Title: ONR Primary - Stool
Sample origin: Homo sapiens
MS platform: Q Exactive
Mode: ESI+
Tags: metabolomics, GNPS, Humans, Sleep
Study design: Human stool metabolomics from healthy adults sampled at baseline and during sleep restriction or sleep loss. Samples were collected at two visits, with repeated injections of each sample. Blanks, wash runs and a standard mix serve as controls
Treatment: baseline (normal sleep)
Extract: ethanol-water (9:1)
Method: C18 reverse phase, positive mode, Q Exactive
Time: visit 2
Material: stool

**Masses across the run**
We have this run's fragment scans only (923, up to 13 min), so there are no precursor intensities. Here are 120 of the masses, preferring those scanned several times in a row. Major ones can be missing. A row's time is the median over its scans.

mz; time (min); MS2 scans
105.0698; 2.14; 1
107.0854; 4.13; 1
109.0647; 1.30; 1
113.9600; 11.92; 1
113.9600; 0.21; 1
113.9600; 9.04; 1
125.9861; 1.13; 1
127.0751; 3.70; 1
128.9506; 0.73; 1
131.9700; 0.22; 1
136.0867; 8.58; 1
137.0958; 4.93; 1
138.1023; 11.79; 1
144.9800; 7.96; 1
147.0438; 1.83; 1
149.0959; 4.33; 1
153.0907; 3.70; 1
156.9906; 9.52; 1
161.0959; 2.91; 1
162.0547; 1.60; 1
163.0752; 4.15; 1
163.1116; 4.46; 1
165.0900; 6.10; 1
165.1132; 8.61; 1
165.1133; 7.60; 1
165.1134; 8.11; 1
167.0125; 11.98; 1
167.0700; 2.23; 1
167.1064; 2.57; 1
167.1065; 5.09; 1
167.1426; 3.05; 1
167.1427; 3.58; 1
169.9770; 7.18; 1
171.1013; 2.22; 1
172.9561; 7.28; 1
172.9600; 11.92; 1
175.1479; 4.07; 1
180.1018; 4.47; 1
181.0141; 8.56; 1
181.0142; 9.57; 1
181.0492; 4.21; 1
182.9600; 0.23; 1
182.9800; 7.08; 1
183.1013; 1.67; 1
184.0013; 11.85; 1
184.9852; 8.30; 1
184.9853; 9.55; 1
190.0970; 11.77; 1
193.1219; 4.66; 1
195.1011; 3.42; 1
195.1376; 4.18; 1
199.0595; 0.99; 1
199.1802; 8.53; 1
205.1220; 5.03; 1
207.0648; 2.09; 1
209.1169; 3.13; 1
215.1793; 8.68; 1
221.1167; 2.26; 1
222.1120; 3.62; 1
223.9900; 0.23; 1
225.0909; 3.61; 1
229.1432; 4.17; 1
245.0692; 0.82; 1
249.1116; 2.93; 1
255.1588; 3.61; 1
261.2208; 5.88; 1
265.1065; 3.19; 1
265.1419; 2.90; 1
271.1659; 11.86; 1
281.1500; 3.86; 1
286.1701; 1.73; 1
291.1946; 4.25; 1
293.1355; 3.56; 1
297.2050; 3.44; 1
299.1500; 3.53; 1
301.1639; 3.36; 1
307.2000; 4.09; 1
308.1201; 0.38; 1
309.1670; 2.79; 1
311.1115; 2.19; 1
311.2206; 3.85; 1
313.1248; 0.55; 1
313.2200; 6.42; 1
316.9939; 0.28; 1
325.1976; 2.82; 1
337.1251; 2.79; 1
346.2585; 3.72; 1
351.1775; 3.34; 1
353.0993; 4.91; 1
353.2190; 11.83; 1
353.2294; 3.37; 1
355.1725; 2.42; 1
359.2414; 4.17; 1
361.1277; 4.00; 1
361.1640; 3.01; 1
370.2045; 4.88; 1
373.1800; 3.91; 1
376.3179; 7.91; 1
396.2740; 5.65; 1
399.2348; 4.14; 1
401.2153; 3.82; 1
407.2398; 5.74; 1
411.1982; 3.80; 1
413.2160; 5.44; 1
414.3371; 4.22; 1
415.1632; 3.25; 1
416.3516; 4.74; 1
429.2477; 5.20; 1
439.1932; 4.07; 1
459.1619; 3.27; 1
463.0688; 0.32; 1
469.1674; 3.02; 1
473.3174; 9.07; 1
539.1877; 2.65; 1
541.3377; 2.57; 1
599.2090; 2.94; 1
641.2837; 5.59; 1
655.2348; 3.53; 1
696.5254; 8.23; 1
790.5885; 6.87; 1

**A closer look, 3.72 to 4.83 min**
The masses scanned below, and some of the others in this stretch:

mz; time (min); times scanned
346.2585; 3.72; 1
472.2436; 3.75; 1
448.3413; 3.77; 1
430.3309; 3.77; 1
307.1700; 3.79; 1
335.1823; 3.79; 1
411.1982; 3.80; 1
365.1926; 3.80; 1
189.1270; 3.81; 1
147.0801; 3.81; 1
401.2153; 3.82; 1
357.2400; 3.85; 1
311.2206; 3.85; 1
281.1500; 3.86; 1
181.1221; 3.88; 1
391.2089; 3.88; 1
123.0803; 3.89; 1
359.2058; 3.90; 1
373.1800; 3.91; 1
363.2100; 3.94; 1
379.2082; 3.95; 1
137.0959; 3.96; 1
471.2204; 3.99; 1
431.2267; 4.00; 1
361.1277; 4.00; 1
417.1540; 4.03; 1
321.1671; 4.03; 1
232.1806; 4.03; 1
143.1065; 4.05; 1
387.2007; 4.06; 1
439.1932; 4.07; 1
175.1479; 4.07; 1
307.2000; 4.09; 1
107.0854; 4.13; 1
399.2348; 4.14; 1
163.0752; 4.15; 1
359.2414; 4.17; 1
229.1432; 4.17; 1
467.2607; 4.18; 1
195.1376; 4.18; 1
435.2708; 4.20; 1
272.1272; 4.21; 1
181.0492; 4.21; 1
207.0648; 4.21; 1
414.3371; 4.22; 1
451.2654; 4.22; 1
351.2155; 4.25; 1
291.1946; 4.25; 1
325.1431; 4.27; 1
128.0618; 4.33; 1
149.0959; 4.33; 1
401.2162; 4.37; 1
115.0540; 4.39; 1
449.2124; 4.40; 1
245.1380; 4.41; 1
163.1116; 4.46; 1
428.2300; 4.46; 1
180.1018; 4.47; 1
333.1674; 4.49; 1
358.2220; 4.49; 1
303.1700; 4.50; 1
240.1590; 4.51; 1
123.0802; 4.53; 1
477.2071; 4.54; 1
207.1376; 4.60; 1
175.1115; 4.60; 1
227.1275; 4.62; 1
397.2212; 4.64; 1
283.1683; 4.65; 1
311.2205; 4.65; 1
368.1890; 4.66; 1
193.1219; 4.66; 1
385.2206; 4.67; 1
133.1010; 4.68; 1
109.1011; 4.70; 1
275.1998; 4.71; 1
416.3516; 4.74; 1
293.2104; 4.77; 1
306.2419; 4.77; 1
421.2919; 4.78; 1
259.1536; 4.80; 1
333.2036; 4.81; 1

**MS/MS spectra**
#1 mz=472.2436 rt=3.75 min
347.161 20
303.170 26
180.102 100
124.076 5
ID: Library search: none. Candidate ion formulas, none certain: C25H34N3O6+, score 0.44. Small ions: 124.076 C7H10NO+.

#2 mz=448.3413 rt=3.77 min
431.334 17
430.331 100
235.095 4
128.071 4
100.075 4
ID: The ion is C27H46NO4+. (p = 1.00). Likely class: Steroids and steroid derivatives.
Peak formulas, by exact mass:
- 100.075 = C5H10NO+
- 430.331 = C27H44NO3+

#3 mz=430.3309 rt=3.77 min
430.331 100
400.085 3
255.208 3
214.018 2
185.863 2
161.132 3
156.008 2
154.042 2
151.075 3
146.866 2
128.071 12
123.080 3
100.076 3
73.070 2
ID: Best ion formula, uncertain: C27H44NO3+. (p = 0.84).
Peak formulas, by exact mass:
- 100.076 = C5H10NO+
- 123.080 = C8H11O+
- 128.071 = C6H10NO2+
- 151.075 = C9H11O2+
- 154.042 = C11H6O+•
- 161.132 = C12H17+
- 430.331 = precursor

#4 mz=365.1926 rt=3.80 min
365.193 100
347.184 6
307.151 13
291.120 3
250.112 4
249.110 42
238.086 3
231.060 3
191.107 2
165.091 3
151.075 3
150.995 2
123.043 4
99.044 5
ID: Best ion formula, uncertain: C18H30NaO6+. This scan alone may not settle the call. (p = 0.68).
Peak formulas, by exact mass:
- 99.044 = C5H7O2+
- 151.075 = C9H11O2+
- 165.091 = C10H13O2+
- 191.107 = C12H15O2+
- 249.110 = C12H18NaO4+
- 291.120 = C14H20NaO5+
- 307.151 = C15H24NaO5+
- 347.184 = C18H28NaO5+
- 365.193 = precursor

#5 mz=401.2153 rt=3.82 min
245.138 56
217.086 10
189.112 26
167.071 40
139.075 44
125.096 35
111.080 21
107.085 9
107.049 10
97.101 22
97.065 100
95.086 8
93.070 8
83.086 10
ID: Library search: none. Candidate ion formulas, none certain: C20H33O8+, score 0.24. Small ions: 125.096 C8H13O+, 111.080 C7H11O+, 107.085 C8H11+, 107.049 C7H7O+, 97.101 C7H13+, 97.065 C6H9O+, 95.086 C7H11+, 93.070 C7H9+, 83.086 C6H11+.

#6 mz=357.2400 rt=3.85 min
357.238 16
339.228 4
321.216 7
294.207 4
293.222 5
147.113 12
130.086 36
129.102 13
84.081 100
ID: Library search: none. No formula scored well. Small ions: 147.113 C6H15N2O2+, 130.086 C6H12NO2+, 129.102 C6H13N2O+, 84.081 C5H10N+. Commonly read as 84.081 (lysine or pipecolate immonium), though other structures fit.

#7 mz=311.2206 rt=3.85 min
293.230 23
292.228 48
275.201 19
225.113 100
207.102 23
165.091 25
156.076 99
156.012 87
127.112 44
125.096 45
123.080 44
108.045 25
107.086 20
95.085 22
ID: The ion is C18H31O4+. This scan alone may not settle the call. (p = 0.97).
Peak formulas, by exact mass:
- 95.085 = C7H11+
- 107.086 = C8H11+
- 123.080 = C8H11O+
- 125.096 = C8H13O+
- 127.112 = C8H15O+
- 165.091 = C10H13O2+
- 225.113 = C12H17O4+
- 275.201 = C18H27O2+

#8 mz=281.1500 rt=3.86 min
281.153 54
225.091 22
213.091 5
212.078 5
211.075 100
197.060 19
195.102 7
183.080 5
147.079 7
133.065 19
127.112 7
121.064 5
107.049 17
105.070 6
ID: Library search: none. No formula scored well. Small ions: 127.112 C8H15O+, 121.064 C8H9O+, 107.049 C7H7O+, 105.070 C8H9+.

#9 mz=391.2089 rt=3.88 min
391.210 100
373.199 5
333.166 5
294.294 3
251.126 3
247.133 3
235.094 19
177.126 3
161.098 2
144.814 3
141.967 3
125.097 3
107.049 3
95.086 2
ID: The ion is C20H32NaO6+. (p = 0.94).
Peak formulas, by exact mass:
- 95.086 = C7H11+
- 107.049 = C7H7O+
- 177.126 = C12H17O+
- 235.094 = C11H16NaO4+
- 247.133 = C15H19O3+
- 251.126 = C12H20NaO4+
- 333.166 = C17H26NaO5+
- 373.199 = C20H30NaO5+
- 391.210 = precursor

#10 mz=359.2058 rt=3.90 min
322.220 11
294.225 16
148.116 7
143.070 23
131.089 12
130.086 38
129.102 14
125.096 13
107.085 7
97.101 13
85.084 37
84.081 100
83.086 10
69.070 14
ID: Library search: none. No formula scored well. Small ions: 143.070 C7H11O3+, 130.086 C6H12NO2+, 129.102 C6H13N2O+, 125.096 C8H13O+, 107.085 C8H11+, 97.101 C7H13+, 84.081 C5H10N+, 83.086 C6H11+, 69.070 C5H9+. Commonly read as 84.081 (lysine or pipecolate immonium), though other structures fit.

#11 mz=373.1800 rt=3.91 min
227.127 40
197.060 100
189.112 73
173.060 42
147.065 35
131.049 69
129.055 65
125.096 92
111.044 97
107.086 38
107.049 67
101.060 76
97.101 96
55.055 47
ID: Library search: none. No formula scored well. Small ions: 147.065 C6H11O4+, 129.055 C6H9O3+, 125.096 C8H13O+, 111.044 C6H7O2+, 107.086 C8H11+, 107.049 C7H7O+, 101.060 C5H9O2+, 97.101 C7H13+, 55.055 C4H7+.

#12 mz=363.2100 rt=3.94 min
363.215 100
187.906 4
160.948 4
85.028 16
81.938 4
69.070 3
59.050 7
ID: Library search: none. Candidate ion formulas, none certain: C20H31N2O2S+, score 0.18. Small ions: 85.028 C4H5O2+, 69.070 C5H9+, 59.050 C3H7O+.

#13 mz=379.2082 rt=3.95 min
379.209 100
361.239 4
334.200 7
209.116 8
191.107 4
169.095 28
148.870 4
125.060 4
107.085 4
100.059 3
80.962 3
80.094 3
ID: Best ion formula, uncertain: C19H32NaO6+. Another ion of the same compound would help confirm this.

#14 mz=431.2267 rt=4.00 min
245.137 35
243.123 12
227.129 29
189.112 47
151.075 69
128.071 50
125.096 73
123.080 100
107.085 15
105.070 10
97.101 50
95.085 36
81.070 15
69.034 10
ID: Best ion formula, uncertain: C21H35O9+.
Peak formulas, by exact mass:
- 69.034 = C4H5O+
- 81.070 = C6H9+
- 95.085 = C7H11+
- 97.101 = C7H13+
- 105.070 = C8H9+
- 107.085 = C8H11+
- 123.080 = C8H11O+
- 125.096 = C8H13O+
- 151.075 = C9H11O2+
- 189.112 = C9H17O4+
- 227.129 = C12H19O4+
- 243.123 = C12H19O5+
- 245.137 = C12H21O5+

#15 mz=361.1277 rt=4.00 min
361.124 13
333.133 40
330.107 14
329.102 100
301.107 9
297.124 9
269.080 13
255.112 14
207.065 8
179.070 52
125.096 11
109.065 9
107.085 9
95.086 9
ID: Ion C19H21O7+, likely [M+H]+ of C19H20O7; structure open. (p = 0.71).
Peak formulas, by exact mass:
- 95.086 = C7H11+
- 107.085 = C8H11+
- 109.065 = C7H9O+
- 125.096 = C8H13O+
- 179.070 = C10H11O3+
- 207.065 = C11H11O4+
- 269.080 = C16H13O4+
- 301.107 = C17H17O5+
- 329.102 = C18H17O6+
- 333.133 = C18H21O6+
- 361.124 = precursor

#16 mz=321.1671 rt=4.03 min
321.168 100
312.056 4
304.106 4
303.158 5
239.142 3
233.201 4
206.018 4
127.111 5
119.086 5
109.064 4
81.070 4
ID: Best ion formula, uncertain: C16H26NaO5+.

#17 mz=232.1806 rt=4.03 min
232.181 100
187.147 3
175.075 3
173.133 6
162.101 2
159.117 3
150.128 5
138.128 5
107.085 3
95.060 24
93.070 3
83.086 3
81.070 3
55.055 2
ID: Best ion formula, uncertain: C14H22N3+. The call may need more than this one scan. (p = 0.79).
Peak formulas, by exact mass:
- 55.055 = C4H7+
- 81.070 = C6H9+
- 83.086 = C6H11+
- 93.070 = C7H9+
- 95.060 = C5H7N2+
- 107.085 = C8H11+
- 138.128 = C9H16N+
- 150.128 = C10H16N+
- 159.117 = C12H15+
- 173.133 = C13H17+
- 232.181 = precursor

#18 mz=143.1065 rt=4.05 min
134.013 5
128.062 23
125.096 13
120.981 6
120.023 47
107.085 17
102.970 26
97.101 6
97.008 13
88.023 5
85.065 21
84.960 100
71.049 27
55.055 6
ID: The ion is C8H15O2+. Much of the strong signal is not assigned to this ion.

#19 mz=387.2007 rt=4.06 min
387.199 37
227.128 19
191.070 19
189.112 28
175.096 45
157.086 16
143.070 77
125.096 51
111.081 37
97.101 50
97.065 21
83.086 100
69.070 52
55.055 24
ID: Ion C19H31O8+, likely [M+H]+ of C19H30O8; structure open. (p = 0.79).
Peak formulas, by exact mass:
- 55.055 = C4H7+
- 69.070 = C5H9+
- 83.086 = C6H11+
- 97.065 = C6H9O+
- 97.101 = C7H13+
- 111.081 = C7H11O+
- 125.096 = C8H13O+
- 143.070 = C7H11O3+
- 157.086 = C8H13O3+
- 175.096 = C8H15O4+
- 189.112 = C9H17O4+
- 191.070 = C11H11O3+
- 227.128 = C12H19O4+
- 387.199 = precursor

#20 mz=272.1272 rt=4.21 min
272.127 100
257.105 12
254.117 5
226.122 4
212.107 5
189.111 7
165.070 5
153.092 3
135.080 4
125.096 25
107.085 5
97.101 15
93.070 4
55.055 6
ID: Best ion formula, uncertain: C16H18NO3+. (p = 0.76).
Peak formulas, by exact mass:
- 55.055 = C4H7+
- 93.070 = C7H9+
- 97.101 = C7H13+
- 107.085 = C8H11+
- 125.096 = C8H13O+
- 135.080 = C9H11O+
- 165.070 = C13H9+
- 212.107 = C14H14NO+
- 226.122 = C15H16NO+
- 254.117 = C16H16NO2+
- 257.105 = C15H15NO3+•
- 272.127 = precursor

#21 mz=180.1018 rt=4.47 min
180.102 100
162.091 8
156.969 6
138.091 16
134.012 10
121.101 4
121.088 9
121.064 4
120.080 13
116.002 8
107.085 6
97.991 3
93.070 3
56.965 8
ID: Ion C10H14NO2+, likely [M+H]+ of C10H13NO2; structure open. (p = 0.82).
Peak formulas, by exact mass:
- 93.070 = C7H9+
- 107.085 = C8H11+
- 120.080 = C8H10N+
- 121.064 = C8H9O+
- 121.088 = C8H11N+•
- 121.101 = C9H13+
- 138.091 = C8H12NO+
- 162.091 = C10H12NO+
- 180.102 = precursor

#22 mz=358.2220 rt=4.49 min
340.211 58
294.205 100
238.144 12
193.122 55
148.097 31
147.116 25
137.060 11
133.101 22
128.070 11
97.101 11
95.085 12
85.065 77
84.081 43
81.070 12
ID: Ion C18H32NO6+, likely [M+H]+ of C18H31NO6; structure open. (p = 0.93).
Peak formulas, by exact mass:
- 81.070 = C6H9+
- 84.081 = C5H10N+
- 85.065 = C5H9O+
- 95.085 = C7H11+
- 97.101 = C7H13+
- 128.070 = C6H10NO2+
- 133.101 = C10H13+
- 137.060 = C8H9O2+
- 147.116 = C11H15+
- 148.097 = C6H14NO3+
- 193.122 = C12H17O2+
- 238.144 = C13H20NO3+
- 294.205 = C17H28NO3+
- 340.211 = C18H30NO5+

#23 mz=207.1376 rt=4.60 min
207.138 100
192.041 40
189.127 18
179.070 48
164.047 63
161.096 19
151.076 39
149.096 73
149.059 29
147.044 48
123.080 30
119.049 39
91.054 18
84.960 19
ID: The ion is C13H19O2+. (p = 0.99).
Peak formulas, by exact mass:
- 91.054 = C7H7+
- 119.049 = C8H7O+
- 123.080 = C8H11O+
- 149.059 = C9H9O2+
- 149.096 = C10H13O+
- 151.076 = C9H11O2+
- 161.096 = C11H13O+
- 189.127 = C13H17O+
- 207.138 = precursor

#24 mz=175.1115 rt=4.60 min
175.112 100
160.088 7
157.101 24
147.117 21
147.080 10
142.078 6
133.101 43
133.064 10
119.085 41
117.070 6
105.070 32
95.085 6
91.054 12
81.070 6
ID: The ion is C12H15O+. (p = 1.00).
Peak formulas, by exact mass:
- 81.070 = C6H9+
- 91.054 = C7H7+
- 95.085 = C7H11+
- 105.070 = C8H9+
- 117.070 = C9H9+
- 119.085 = C9H11+
- 133.064 = C9H9O+
- 133.101 = C10H13+
- 142.078 = C11H10+•
- 147.080 = C10H11O+
- 147.117 = C11H15+
- 157.101 = C12H13+
- 160.088 = C11H12O+•
- 175.112 = precursor

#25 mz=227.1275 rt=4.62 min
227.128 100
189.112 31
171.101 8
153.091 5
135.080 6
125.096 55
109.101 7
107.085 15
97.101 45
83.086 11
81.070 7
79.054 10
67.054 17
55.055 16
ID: The ion is C12H19O4+. (p = 1.00).
Peak formulas, by exact mass:
- 55.055 = C4H7+
- 67.054 = C5H7+
- 79.054 = C6H7+
- 81.070 = C6H9+
- 83.086 = C6H11+
- 97.101 = C7H13+
- 107.085 = C8H11+
- 109.101 = C8H13+
- 125.096 = C8H13O+
- 135.080 = C9H11O+
- 153.091 = C9H13O2+
- 171.101 = C9H15O3+
- 189.112 = C9H17O4+
- 227.128 = precursor

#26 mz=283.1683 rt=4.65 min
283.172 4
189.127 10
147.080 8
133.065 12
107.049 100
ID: The ion is C19H23O2+. (p = 1.00).
Peak formulas, by exact mass:
- 107.049 = C7H7O+
- 133.065 = C9H9O+
- 147.080 = C10H11O+
- 189.127 = C13H17O+
- 283.172 = precursor
Structure candidates for C19H24O3 [M+H-H2O]+, most likely first:
- Centrolobol, Oc1ccc(CCCCC(O)CCc2ccc(O)cc2)cc1 10%
- none of these 90%

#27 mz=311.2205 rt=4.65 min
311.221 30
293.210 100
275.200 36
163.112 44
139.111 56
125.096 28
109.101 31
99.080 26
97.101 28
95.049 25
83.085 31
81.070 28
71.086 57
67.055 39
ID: The ion is C18H31O4+. (p = 1.00).
Peak formulas, by exact mass:
- 67.055 = C5H7+
- 71.086 = C5H11+
- 81.070 = C6H9+
- 83.085 = C6H11+
- 95.049 = C6H7O+
- 97.101 = C7H13+
- 99.080 = C6H11O+
- 109.101 = C8H13+
- 125.096 = C8H13O+
- 139.111 = C9H15O+
- 163.112 = C11H15O+
- 275.200 = C18H27O2+
- 293.210 = C18H29O3+
- 311.221 = precursor

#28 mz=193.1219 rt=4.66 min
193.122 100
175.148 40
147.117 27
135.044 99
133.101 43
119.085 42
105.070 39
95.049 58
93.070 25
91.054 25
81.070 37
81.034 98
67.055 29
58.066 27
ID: The ion is C12H17O2+. May be an in-source fragment. (p = 0.98).
Peak formulas, by exact mass:
- 67.055 = C5H7+
- 81.034 = C5H5O+
- 81.070 = C6H9+
- 91.054 = C7H7+
- 93.070 = C7H9+
- 95.049 = C6H7O+
- 105.070 = C8H9+
- 119.085 = C9H11+
- 133.101 = C10H13+
- 135.044 = C8H7O2+
- 147.117 = C11H15+
- 193.122 = precursor

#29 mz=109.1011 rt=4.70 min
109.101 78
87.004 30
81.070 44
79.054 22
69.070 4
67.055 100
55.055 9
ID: The ion is C8H13+. (p = 1.00).
Peak formulas, by exact mass:
- 55.055 = C4H7+
- 67.055 = C5H7+
- 69.070 = C5H9+
- 79.054 = C6H7+
- 81.070 = C6H9+
- 109.101 = precursor

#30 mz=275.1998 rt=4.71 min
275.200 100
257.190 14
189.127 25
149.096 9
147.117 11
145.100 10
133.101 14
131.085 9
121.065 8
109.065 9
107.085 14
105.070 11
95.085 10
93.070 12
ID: The ion is C18H27O2+. (p = 1.00).
Peak formulas, by exact mass:
- 93.070 = C7H9+
- 95.085 = C7H11+
- 105.070 = C8H9+
- 107.085 = C8H11+
- 109.065 = C7H9O+
- 121.065 = C8H9O+
- 131.085 = C10H11+
- 133.101 = C10H13+
- 145.100 = C11H13+
- 147.117 = C11H15+
- 149.096 = C10H13O+
- 189.127 = C13H17O+
- 257.190 = C18H25O+
- 275.200 = precursor

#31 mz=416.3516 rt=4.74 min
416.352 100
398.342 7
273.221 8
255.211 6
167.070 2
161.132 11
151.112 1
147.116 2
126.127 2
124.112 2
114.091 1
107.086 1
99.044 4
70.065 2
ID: Level 2: Tomatidine | C27H45NO2 | [M+H]+ | CC1CCC2(NC1)OC1CC3C4CCC5CC(O)CCC5(C)C4CCC3(C)C1C2C Stereochemistry is not determined. Belongs to Lipids and lipid-like molecules > Steroids and steroid derivatives.
Peak formulas, by exact mass:
- 70.065 = C4H8N+
- 107.086 = C8H11+
- 114.091 = C6H12NO+
- 124.112 = C8H14N+
- 126.127 = C8H16N+
- 147.116 = C11H15+
- 161.132 = C12H17+
- 255.211 = C19H27+
- 273.221 = C19H29O+
- 398.342 = C27H44NO+
- 416.352 = precursor

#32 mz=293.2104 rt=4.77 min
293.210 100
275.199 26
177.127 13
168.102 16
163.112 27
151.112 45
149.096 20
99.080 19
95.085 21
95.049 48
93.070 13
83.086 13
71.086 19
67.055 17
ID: The ion is C18H29O3+. (p = 1.00).
Peak formulas, by exact mass:
- 67.055 = C5H7+
- 71.086 = C5H11+
- 83.086 = C6H11+
- 93.070 = C7H9+
- 95.049 = C6H7O+
- 95.085 = C7H11+
- 99.080 = C6H11O+
- 149.096 = C10H13O+
- 151.112 = C10H15O+
- 163.112 = C11H15O+
- 177.127 = C12H17O+
- 275.199 = C18H27O2+
- 293.210 = precursor

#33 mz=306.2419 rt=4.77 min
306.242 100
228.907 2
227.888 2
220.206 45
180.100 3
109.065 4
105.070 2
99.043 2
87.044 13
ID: The ion is C19H32NO2+. (p = 0.98).
Peak formulas, by exact mass:
- 87.044 = C4H7O2+
- 99.043 = C5H7O2+
- 105.070 = C8H9+
- 109.065 = C7H9O+
- 220.206 = C15H26N+
- 306.242 = precursor

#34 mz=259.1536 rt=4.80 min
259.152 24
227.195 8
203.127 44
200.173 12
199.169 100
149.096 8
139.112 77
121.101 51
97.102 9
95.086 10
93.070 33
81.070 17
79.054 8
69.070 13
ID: Ion C13H23O5+, likely [M+H]+ of C13H22O5; structure open. (p = 0.75).
Peak formulas, by exact mass:
- 69.070 = C5H9+
- 79.054 = C6H7+
- 81.070 = C6H9+
- 93.070 = C7H9+
- 95.086 = C7H11+
- 97.102 = C7H13+
- 121.101 = C9H13+
- 139.112 = C9H15O+
- 149.096 = C10H13O+
- 203.127 = C10H19O4+
- 259.152 = precursor
Structure candidates for C13H22O5 [M+H]+, most likely first:
- CC(=O)OCC1OC(C(C)C)C(OC(C)=O)C1C 15%
- (5-acetyloxy-3,4,6-trimethyloxan-2-yl)methyl acetate, CC(=O)OCC1OC(C)C(OC(C)=O)C(C)C1C 9%
- 3-[(2S,3S,5R)-3-acetyloxy-5-ethyloxolan-2-yl]propyl acetate, CCC1CC(OC(C)=O)C(CCCOC(C)=O)O1 8%
- none of these 68%

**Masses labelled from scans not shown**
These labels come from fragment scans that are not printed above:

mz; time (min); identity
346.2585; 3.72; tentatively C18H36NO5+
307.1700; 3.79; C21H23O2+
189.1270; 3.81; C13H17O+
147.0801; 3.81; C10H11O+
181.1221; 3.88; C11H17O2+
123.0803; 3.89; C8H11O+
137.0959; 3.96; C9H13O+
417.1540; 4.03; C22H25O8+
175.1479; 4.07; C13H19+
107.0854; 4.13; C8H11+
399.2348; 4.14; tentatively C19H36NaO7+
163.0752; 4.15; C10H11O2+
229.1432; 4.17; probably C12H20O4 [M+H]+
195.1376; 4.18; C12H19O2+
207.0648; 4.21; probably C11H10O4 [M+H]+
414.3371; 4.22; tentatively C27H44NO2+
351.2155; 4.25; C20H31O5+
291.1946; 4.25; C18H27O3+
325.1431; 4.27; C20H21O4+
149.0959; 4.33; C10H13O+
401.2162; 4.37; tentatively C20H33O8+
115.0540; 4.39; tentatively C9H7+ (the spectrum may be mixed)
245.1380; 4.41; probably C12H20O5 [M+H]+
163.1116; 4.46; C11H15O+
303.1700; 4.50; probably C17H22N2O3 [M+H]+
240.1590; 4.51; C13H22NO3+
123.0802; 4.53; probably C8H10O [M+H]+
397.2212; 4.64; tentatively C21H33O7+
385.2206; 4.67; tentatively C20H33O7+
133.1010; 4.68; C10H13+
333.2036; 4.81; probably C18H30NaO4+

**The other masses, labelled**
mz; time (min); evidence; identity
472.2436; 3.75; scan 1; unassigned
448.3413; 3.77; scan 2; C27H46NO4+
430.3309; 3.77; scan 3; tentatively C27H44NO3+
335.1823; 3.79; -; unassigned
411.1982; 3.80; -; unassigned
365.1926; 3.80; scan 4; tentatively C18H30NaO6+
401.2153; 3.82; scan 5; unassigned
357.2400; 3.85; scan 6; unassigned
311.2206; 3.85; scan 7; probably C18H31O4+
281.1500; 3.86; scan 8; unassigned
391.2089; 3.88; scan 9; C20H32NaO6+
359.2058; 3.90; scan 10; unassigned
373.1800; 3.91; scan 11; unassigned
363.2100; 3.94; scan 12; unassigned
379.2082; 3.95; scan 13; tentatively C19H32NaO6+
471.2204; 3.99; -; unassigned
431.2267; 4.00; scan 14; tentatively C21H35O9+
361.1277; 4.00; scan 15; probably C19H20O7 [M+H]+
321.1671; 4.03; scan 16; tentatively C16H26NaO5+
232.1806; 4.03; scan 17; tentatively C14H22N3+
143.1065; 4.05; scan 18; probably C8H15O2+ (the spectrum may be mixed)
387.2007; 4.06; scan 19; probably C19H30O8 [M+H]+
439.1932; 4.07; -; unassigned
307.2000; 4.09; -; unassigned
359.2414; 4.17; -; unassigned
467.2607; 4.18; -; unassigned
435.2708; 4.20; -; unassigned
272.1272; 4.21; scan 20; tentatively C16H18NO3+
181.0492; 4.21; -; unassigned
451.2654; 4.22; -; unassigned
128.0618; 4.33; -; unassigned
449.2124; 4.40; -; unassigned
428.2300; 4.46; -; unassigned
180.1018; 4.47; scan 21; probably C10H13NO2 [M+H]+
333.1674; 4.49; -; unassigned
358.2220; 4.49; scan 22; probably C18H31NO6 [M+H]+
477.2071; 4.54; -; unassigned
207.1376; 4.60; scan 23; C13H19O2+
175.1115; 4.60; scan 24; C12H15O+
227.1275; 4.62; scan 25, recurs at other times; C12H19O4+ (perhaps background, or a peak's tail)
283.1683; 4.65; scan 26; C19H23O2+
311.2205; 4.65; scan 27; C18H31O4+
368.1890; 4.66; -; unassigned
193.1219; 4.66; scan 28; C12H17O2+
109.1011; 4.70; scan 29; C8H13+
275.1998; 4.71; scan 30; C18H27O2+
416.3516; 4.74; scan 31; putatively Tomatidine, C27H45NO2 [M+H]+
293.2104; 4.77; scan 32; C18H29O3+
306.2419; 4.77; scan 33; C19H32NO2+
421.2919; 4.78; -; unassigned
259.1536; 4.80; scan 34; probably C13H22O5 [M+H]+